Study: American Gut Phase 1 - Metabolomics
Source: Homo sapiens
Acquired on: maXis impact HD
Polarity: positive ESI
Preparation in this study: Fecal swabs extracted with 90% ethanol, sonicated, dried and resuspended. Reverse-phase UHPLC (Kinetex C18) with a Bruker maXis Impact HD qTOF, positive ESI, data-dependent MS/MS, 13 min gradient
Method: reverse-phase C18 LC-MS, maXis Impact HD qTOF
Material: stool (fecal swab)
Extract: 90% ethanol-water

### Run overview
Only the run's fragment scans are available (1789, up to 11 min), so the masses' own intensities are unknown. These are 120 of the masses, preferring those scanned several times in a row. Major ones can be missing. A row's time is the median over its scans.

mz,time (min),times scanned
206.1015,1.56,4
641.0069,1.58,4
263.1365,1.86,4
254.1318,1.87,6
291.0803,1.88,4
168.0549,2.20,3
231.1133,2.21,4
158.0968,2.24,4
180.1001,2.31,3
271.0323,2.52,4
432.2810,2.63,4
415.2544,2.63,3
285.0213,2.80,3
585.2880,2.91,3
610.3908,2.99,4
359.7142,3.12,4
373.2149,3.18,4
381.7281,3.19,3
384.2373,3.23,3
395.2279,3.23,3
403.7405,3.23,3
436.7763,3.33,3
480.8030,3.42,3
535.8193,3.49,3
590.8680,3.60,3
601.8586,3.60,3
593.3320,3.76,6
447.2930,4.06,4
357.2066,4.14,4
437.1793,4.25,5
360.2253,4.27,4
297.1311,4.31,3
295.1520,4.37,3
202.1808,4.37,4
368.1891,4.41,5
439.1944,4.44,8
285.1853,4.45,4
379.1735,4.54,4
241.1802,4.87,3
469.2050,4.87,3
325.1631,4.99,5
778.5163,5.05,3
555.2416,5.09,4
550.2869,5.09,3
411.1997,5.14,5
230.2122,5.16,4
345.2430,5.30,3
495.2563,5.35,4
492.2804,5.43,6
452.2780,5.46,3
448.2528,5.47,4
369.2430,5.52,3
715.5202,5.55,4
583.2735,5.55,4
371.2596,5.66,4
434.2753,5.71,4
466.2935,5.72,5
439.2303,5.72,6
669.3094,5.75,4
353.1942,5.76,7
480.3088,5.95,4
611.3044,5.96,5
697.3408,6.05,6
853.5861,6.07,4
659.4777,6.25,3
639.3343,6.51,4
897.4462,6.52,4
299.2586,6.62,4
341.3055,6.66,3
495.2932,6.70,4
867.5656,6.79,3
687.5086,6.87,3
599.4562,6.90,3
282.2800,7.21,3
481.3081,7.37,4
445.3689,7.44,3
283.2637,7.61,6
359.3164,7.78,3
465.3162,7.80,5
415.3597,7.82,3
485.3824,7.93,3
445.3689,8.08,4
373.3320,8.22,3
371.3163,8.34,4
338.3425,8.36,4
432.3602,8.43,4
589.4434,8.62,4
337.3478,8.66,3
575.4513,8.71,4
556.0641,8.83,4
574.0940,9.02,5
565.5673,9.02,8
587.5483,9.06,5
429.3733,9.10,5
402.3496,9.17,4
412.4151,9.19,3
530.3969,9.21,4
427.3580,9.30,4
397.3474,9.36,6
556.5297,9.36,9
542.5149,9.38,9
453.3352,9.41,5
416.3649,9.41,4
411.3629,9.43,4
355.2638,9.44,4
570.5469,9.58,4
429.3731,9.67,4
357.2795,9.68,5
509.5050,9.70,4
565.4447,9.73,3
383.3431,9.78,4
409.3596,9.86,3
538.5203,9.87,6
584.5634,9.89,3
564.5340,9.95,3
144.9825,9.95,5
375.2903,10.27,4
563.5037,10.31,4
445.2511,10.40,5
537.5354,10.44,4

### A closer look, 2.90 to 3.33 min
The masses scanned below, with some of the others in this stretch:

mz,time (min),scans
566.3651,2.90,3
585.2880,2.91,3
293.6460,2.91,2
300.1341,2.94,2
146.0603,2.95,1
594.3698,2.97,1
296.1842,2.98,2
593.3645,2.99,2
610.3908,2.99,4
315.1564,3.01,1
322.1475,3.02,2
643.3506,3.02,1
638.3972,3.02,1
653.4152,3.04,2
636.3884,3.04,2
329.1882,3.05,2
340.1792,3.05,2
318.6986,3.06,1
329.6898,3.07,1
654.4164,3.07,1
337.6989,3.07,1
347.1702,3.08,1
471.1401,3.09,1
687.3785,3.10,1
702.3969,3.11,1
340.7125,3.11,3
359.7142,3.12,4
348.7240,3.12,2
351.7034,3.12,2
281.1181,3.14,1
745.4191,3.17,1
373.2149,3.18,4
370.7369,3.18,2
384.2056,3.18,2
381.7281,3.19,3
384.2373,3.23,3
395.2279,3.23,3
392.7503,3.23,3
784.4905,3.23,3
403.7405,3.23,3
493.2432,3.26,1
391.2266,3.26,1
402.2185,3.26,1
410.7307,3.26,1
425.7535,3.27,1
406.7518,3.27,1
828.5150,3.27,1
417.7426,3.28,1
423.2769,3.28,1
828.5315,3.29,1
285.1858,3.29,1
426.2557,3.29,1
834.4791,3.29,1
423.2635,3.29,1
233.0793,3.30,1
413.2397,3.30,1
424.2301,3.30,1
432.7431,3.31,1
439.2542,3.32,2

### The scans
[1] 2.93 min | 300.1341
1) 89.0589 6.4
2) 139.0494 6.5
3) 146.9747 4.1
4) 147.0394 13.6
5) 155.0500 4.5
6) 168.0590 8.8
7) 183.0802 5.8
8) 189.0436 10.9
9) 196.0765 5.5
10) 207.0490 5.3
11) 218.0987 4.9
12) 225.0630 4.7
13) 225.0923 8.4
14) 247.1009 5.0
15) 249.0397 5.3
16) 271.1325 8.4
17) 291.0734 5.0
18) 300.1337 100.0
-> Best ion formula, uncertain: C11H19ClN7O+. This scan alone may not settle the call.

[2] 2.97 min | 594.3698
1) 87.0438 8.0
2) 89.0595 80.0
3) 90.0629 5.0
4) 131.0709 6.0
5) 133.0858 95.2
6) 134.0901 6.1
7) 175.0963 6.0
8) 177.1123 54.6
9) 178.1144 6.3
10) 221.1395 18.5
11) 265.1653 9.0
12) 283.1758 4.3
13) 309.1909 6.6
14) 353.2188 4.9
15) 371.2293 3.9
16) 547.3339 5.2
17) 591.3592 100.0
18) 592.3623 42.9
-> Ion C25H56NO14+, likely [M+NH4]+ of C25H52O14; structure open. Class: Organooxygen compounds.
Peak assignments: 87.0438 C4H7O2+; 89.0595 C4H9O2+; 131.0709 C6H11O3+; 133.0858 C6H13O3+; 175.0963 C8H15O4+; 177.1123 C8H17O4+; 221.1395 C10H21O5+; 265.1653 C12H25O6+; 283.1758 C12H27O7+; 309.1909 C14H29O7+; 547.3339 C24H51O13+
Ranked candidates for C25H52O14 [M+NH4]+: OCCOCCOCCOCCOCCOCCOCCOCCOCCOCCOCCOCCOCO (in silico): 8%; OCCOCCOCCOCCOCCOCCOCCOCCOCCOCCOCCOCC(O)CO (in silico): 5%; not listed: 87%

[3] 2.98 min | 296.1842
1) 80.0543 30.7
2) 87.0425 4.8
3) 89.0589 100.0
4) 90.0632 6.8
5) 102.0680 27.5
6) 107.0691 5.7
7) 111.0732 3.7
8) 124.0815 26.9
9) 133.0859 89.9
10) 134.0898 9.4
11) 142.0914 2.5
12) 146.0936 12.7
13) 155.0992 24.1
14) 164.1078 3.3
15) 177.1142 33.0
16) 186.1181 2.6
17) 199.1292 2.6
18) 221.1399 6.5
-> Fragments with one fitting formula: 89.0589 C4H9O2+. Candidate ion formulas, none certain: C16H26NO4+ 0.20. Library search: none.

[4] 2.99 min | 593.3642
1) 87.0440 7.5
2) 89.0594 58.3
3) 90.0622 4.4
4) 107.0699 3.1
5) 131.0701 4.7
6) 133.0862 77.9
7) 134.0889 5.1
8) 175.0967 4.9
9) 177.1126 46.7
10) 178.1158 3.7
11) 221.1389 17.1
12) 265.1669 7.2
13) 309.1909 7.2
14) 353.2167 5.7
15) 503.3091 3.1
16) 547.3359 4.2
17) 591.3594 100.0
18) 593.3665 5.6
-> Fragments with one fitting formula: 89.0594 C4H9O2+, 87.0440 C4H7O2+. Formula: undetermined. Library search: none.

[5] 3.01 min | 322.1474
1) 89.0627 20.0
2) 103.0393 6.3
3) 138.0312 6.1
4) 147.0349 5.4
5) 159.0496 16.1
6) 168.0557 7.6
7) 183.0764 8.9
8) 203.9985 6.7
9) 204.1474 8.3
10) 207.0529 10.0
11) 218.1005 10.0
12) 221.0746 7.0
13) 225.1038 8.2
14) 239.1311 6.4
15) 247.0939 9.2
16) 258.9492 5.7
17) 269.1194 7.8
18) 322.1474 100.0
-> Fragments with one fitting formula: 103.0393 C4H7O3+. Formula: undetermined. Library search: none.

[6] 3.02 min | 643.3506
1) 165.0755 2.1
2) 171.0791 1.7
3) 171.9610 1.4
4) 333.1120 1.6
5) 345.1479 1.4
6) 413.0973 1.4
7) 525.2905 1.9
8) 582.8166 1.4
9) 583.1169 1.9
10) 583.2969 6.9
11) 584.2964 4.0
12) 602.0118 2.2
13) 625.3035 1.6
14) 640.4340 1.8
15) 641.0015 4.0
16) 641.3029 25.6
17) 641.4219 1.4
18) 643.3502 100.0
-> Best ion formula, uncertain: C27H56NaO15+. This ion alone may not settle the call.

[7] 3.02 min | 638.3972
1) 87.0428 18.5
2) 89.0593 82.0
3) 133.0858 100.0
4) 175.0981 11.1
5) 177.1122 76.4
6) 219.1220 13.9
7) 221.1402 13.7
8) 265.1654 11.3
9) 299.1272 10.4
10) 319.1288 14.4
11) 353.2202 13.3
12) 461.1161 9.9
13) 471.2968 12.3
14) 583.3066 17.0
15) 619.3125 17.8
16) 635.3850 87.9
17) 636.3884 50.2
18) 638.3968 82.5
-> Ion C27H60NO15+, likely [M+NH4]+ of C27H56O15; structure open. Class: Organooxygen compounds.
Peak assignments: 89.0593 C4H9O2+; 133.0858 C6H13O3+; 177.1122 C8H17O4+; 219.1220 C10H19O5+; 221.1402 C13H19NO2+•; 265.1654 C12H25O6+; 299.1272 C18H19O4+; 638.3968 precursor
Ranked candidates for C27H56O15 [M+NH4]+: OCCOCCOCCOCCOCCOCCOCCOCCOCCOCCOCCOCCOCCOCO (in silico): 6%; OCCOCCOCCOCCOCCOCCOCCOCCOCCOCCOCCOCCOCC(O)CO (in silico): 5%; not listed: 89%

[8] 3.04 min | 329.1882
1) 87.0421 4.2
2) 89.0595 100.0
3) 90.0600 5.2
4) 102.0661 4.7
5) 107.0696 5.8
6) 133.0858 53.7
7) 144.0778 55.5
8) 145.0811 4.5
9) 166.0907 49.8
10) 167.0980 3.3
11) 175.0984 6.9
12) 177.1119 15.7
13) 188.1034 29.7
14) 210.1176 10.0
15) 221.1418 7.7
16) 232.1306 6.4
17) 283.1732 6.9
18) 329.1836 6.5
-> Fragments with one fitting formula: 107.0696 C4H11O3+, 89.0595 C4H9O2+. Formula: undetermined. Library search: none.

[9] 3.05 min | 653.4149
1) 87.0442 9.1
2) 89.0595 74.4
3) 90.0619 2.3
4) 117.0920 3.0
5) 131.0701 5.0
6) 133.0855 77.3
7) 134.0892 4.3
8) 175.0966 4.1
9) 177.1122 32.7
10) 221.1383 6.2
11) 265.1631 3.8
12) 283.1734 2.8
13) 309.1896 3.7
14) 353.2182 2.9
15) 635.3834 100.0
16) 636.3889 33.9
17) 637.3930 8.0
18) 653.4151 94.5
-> Fragments with one fitting formula: 89.0595 C4H9O2+, 87.0442 C4H7O2+. Formula: undetermined. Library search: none.

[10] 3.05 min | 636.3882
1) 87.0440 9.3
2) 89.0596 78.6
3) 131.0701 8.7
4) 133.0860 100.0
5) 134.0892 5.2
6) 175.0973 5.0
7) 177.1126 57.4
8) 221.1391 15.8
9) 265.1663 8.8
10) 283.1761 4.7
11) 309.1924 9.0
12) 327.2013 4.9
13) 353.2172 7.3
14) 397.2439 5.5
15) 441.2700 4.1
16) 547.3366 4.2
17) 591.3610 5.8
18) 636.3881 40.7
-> Fragments with one fitting formula: 89.0596 C4H9O2+, 87.0440 C4H7O2+. Formula: undetermined. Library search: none.

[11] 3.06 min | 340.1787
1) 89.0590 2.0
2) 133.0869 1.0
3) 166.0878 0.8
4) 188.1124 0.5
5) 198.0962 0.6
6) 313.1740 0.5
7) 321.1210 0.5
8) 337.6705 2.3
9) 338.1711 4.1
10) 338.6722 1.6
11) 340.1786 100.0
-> Fragments with one fitting formula: 133.0869 C6H13O3+, 89.0590 C4H9O2+. Formula: undetermined. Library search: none.

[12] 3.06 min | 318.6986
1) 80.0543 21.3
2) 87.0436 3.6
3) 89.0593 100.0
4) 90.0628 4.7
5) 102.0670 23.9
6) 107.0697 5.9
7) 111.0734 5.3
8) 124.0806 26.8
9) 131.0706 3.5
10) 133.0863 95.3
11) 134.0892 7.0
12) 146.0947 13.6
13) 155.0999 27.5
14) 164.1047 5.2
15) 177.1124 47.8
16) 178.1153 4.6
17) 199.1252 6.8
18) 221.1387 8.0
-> Fragments with one fitting formula: 107.0697 C4H11O3+, 89.0593 C4H9O2+. Formula: undetermined. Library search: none.

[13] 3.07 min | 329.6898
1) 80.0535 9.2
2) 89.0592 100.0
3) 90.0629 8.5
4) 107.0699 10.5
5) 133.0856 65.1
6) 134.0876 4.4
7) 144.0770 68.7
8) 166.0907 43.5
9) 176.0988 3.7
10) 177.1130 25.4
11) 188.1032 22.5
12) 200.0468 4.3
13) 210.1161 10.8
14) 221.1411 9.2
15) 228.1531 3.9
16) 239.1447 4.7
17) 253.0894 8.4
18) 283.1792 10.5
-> Fragments with one fitting formula: 107.0699 C4H11O3+, 89.0592 C4H9O2+. Formula: undetermined. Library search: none.

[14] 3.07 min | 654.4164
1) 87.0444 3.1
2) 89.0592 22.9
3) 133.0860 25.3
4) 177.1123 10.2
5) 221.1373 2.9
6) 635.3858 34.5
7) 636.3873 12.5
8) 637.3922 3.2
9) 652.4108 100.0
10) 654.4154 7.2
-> Tentatively HO-PEG14-OH, OCCOCCOCCOCCOCCOCCOCCOCCOCCOCCOCCOCCOCCOCCO (C28H58O15, [M+NH4]+). The selected precursor is its M+2 isotope peak.

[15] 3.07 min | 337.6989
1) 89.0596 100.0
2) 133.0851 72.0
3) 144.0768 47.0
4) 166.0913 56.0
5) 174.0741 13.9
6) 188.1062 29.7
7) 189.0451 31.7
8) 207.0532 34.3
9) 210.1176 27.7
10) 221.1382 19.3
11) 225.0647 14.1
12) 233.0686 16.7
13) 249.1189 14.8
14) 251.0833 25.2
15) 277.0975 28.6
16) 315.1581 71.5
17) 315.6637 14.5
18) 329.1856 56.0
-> Fragments with one fitting formula: 89.0596 C4H9O2+. Formula: undetermined. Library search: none.

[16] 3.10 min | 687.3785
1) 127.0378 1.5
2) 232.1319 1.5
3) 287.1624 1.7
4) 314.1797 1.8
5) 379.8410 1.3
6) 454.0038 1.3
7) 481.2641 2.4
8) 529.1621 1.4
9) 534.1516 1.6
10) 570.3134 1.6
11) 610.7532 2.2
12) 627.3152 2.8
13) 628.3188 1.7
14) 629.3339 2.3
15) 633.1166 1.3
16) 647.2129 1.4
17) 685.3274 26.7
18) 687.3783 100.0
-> Best ion formula, uncertain: C29H60NaO16+. This ion alone may not settle the call.

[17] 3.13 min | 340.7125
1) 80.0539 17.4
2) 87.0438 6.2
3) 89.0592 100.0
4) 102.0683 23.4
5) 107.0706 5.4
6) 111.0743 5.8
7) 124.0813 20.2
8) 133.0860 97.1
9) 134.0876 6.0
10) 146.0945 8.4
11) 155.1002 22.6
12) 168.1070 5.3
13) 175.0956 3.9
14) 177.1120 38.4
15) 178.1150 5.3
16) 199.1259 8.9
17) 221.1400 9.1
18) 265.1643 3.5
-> Fragments with one fitting formula: 107.0706 C4H11O3+, 89.0592 C4H9O2+, 87.0438 C4H7O2+. Formula: undetermined. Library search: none.

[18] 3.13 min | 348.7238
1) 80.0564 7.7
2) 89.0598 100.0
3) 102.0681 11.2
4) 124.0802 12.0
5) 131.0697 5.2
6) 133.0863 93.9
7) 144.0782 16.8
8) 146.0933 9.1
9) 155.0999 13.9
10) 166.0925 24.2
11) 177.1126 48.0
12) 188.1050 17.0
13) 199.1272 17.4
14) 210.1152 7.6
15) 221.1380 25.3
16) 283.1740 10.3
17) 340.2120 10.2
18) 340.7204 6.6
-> Fragments with one fitting formula: 133.0863 C6H13O3+, 89.0598 C4H9O2+. Formula: undetermined. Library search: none.

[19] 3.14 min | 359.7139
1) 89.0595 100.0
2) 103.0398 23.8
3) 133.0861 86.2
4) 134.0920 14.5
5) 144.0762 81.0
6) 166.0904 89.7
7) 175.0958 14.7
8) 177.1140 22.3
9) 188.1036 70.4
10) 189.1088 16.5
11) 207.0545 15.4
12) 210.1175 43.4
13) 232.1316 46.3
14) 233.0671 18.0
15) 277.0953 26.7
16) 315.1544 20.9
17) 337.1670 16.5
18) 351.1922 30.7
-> Fragments with one fitting formula: 144.0762 C5H10N3O2+, 103.0398 C4H7O3+, 89.0595 C4H9O2+. Formula: undetermined. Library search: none.

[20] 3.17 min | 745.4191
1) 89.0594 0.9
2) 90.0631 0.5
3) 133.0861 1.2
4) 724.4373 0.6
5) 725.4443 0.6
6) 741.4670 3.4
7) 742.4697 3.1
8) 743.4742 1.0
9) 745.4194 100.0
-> Best ion formula, uncertain: C32H66NaO17+. This scan alone may not settle the call.

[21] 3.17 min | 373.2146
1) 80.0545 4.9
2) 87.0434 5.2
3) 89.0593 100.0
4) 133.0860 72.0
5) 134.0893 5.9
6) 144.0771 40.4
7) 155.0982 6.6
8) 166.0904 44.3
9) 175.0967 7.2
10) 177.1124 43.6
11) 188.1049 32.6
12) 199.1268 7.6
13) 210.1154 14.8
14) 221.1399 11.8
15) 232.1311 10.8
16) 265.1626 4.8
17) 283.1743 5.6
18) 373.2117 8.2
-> Probably not a sample metabolite as such: magnesium adduct ion, MgC11H33N4O8+.

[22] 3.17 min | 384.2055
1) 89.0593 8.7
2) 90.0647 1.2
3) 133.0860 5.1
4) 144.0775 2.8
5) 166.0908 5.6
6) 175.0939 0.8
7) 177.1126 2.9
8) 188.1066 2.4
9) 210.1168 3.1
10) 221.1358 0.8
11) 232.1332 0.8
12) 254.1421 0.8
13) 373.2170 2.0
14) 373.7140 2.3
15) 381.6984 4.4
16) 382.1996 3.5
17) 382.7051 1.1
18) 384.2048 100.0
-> Fragments with one fitting formula: 89.0593 C4H9O2+. Candidate ion formulas, none certain: C16H36NO5P2+ 0.08. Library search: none.

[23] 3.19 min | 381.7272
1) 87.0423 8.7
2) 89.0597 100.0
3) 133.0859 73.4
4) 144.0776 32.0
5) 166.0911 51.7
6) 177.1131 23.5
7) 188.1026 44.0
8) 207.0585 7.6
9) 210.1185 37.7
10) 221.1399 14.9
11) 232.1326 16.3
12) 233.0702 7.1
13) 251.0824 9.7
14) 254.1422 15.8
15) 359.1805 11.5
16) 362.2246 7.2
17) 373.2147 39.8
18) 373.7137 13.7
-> Fragments with one fitting formula: 89.0597 C4H9O2+. Formula: undetermined. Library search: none.

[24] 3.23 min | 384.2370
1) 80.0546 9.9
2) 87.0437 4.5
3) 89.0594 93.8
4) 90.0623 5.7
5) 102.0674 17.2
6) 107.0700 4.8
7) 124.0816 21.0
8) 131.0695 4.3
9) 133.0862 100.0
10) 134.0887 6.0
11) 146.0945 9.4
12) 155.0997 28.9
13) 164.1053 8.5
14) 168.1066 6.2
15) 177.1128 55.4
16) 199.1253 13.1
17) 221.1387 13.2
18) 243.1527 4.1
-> Best ion formula, uncertain: C20H34NO6+. This ion alone may not settle the call.
Peak assignments: 87.0437 C4H7O2+; 89.0594 C4H9O2+; 107.0700 C4H11O3+; 131.0695 C6H11O3+; 133.0862 C6H13O3+; 177.1128 C8H17O4+; 221.1387 C10H21O5+

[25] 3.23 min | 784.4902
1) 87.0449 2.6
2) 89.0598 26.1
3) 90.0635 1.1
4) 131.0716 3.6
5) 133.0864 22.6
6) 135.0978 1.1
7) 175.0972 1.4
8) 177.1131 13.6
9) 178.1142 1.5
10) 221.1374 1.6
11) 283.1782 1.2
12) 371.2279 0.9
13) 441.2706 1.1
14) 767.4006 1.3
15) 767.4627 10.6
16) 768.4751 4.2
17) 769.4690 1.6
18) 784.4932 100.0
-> [M+NH4]+ of C34H70O18, probably HO-PEG17-OH, OCCOCCOCCOCCOCCOCCOCCOCCOCCOCCOCCOCCOCCOCCOCCOCCOCCO. Class: Organooxygen compounds.
Peak assignments: 87.0449 C4H7O2+; 89.0598 C4H9O2+ from *CCOCCO; 133.0864 C6H13O3+ from *CCOCCOCCO; 175.0972 C8H15O4+; 177.1131 C8H17O4+ from *CCOCCOCCOCCO; 221.1374 C10H21O5+ from *CCOCCOCCOCCOCCO; 767.4627 C34H71O18+; 784.4932 precursor
Ranked candidates for C34H70O18 [M+NH4]+: HO-PEG17-OH, OCCOCCOCCOCCOCCOCCOCCOCCOCCOCCOCCOCCOCCOCCOCCOCCOCCO: 79%; not listed: 21%

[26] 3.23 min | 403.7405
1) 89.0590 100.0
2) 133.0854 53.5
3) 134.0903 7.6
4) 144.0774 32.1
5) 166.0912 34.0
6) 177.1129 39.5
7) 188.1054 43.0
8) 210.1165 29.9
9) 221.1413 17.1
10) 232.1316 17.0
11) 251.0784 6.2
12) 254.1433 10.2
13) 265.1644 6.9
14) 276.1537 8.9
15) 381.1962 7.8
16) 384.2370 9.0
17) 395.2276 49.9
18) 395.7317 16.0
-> Fragments with one fitting formula: 89.0590 C4H9O2+. Formula: undetermined. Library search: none.

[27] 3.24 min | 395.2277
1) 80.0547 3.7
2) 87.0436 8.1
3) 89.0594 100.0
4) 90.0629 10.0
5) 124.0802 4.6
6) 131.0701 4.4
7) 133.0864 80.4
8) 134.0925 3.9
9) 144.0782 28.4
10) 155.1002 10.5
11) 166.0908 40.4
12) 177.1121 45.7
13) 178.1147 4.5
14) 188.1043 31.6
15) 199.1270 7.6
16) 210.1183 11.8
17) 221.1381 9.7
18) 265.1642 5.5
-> Fragments with one fitting formula: 133.0864 C6H13O3+, 89.0594 C4H9O2+, 87.0436 C4H7O2+. Formula: undetermined. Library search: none.

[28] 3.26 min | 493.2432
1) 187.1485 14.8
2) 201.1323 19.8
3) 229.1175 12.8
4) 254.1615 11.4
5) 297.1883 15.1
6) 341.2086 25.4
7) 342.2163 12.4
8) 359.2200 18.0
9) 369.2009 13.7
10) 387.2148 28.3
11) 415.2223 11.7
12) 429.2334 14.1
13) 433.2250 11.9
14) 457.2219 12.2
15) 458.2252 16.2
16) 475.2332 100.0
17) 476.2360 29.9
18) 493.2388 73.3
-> Precursor loses H2O to 475.2332, 2 H2O to 457.2219. Candidate ion formulas, none certain: C25H32F3N4O3+ 0.31. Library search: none.

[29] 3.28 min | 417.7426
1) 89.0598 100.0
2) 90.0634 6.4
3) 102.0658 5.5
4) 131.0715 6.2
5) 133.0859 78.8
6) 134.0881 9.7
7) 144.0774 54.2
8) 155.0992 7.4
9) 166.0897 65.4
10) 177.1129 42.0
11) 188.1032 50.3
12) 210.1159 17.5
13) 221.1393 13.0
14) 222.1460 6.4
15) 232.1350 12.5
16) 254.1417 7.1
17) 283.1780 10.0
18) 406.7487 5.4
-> Fragments with one fitting formula: 102.0658 C3H8N3O+, 89.0598 C4H9O2+. Formula: undetermined. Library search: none.

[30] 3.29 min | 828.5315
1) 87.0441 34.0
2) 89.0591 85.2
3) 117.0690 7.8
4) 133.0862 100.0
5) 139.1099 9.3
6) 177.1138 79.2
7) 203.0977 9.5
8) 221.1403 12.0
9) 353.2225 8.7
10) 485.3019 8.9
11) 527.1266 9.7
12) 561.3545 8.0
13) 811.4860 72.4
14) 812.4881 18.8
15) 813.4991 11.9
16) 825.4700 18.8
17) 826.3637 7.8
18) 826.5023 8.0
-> Fragments with one fitting formula: 89.0591 C4H9O2+, 87.0441 C4H7O2+. Formula: undetermined. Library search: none.

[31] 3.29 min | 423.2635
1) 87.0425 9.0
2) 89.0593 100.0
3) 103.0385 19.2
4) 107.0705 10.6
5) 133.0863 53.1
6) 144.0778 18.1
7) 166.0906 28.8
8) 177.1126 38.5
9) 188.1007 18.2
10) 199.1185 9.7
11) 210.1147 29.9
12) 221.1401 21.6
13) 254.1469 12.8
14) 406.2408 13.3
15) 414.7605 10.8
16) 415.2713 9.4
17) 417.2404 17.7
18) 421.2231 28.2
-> Fragments with one fitting formula: 107.0705 C4H11O3+, 103.0385 C4H7O3+, 89.0593 C4H9O2+. Formula: undetermined. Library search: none.

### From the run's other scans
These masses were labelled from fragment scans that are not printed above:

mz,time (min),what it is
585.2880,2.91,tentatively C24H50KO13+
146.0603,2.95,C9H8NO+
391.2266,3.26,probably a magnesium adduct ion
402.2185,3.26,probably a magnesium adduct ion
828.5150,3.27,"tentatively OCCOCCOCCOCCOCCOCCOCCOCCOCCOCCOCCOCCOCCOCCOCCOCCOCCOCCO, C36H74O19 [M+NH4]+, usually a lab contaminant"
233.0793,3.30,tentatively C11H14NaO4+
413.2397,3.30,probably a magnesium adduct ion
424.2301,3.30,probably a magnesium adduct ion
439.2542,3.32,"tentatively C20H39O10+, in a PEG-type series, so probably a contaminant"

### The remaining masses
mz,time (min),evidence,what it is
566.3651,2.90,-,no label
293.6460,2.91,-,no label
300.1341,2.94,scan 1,tentatively C11H19ClN7O+
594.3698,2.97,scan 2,probably C25H52O14 [M+NH4]+
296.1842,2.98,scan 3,no label
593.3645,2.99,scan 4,no label
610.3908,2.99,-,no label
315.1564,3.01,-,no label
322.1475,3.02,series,"likely an ethoxylated polymer, one of a series 44.026 Da apart in neutral mass"
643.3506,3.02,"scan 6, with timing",probably [M+Na]+ of the molecule that gives 638.3972 (C27H56O15)
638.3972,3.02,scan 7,probably C27H56O15 [M+NH4]+
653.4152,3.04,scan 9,no label
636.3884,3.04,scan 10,no label
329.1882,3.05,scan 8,no label
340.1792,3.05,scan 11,no label
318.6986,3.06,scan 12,no label
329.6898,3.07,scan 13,no label
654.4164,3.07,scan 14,perhaps an isotope peak of C28H62NO15+
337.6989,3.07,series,"likely an ethoxylated polymer, one of a series 44.026 Da apart in neutral mass"
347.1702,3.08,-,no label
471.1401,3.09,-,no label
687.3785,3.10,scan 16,tentatively C29H60NaO16+
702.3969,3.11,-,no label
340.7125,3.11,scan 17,no label
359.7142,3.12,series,"likely an ethoxylated polymer, one of a series 44.026 Da apart in neutral mass"
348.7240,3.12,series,"likely an ethoxylated polymer, one of a series 44.026 Da apart in neutral mass"
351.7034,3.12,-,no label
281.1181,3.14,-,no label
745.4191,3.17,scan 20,tentatively C32H66NaO17+
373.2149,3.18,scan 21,probably a magnesium adduct ion
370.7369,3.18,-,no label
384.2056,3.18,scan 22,no label
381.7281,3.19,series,"likely an ethoxylated polymer, one of a series 44.026 Da apart in neutral mass"
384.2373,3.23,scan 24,tentatively C20H34NO6+
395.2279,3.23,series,"likely an ethoxylated polymer, one of a series 44.026 Da apart in neutral mass"
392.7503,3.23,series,"likely an ethoxylated polymer, one of a series 44.026 Da apart in neutral mass"
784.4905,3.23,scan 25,"likely HO-PEG17-OH, C34H70O18 [M+NH4]+, usually a lab contaminant"
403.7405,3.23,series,"likely an ethoxylated polymer, one of a series 44.026 Da apart in neutral mass"
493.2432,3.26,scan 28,no label
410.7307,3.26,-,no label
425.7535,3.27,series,"likely an ethoxylated polymer, one of a series 44.026 Da apart in neutral mass"
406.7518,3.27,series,"likely an ethoxylated polymer, one of a series 44.026 Da apart in neutral mass"
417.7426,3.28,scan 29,no label
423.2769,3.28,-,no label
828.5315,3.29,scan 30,no label
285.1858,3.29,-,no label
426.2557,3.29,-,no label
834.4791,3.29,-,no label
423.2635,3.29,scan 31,no label
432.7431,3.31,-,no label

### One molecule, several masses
- At 3.02 min, 2 masses probably come from one molecule, C27H56O15: 638.3972 [M+NH4]+ and 643.3506 [M+Na]+.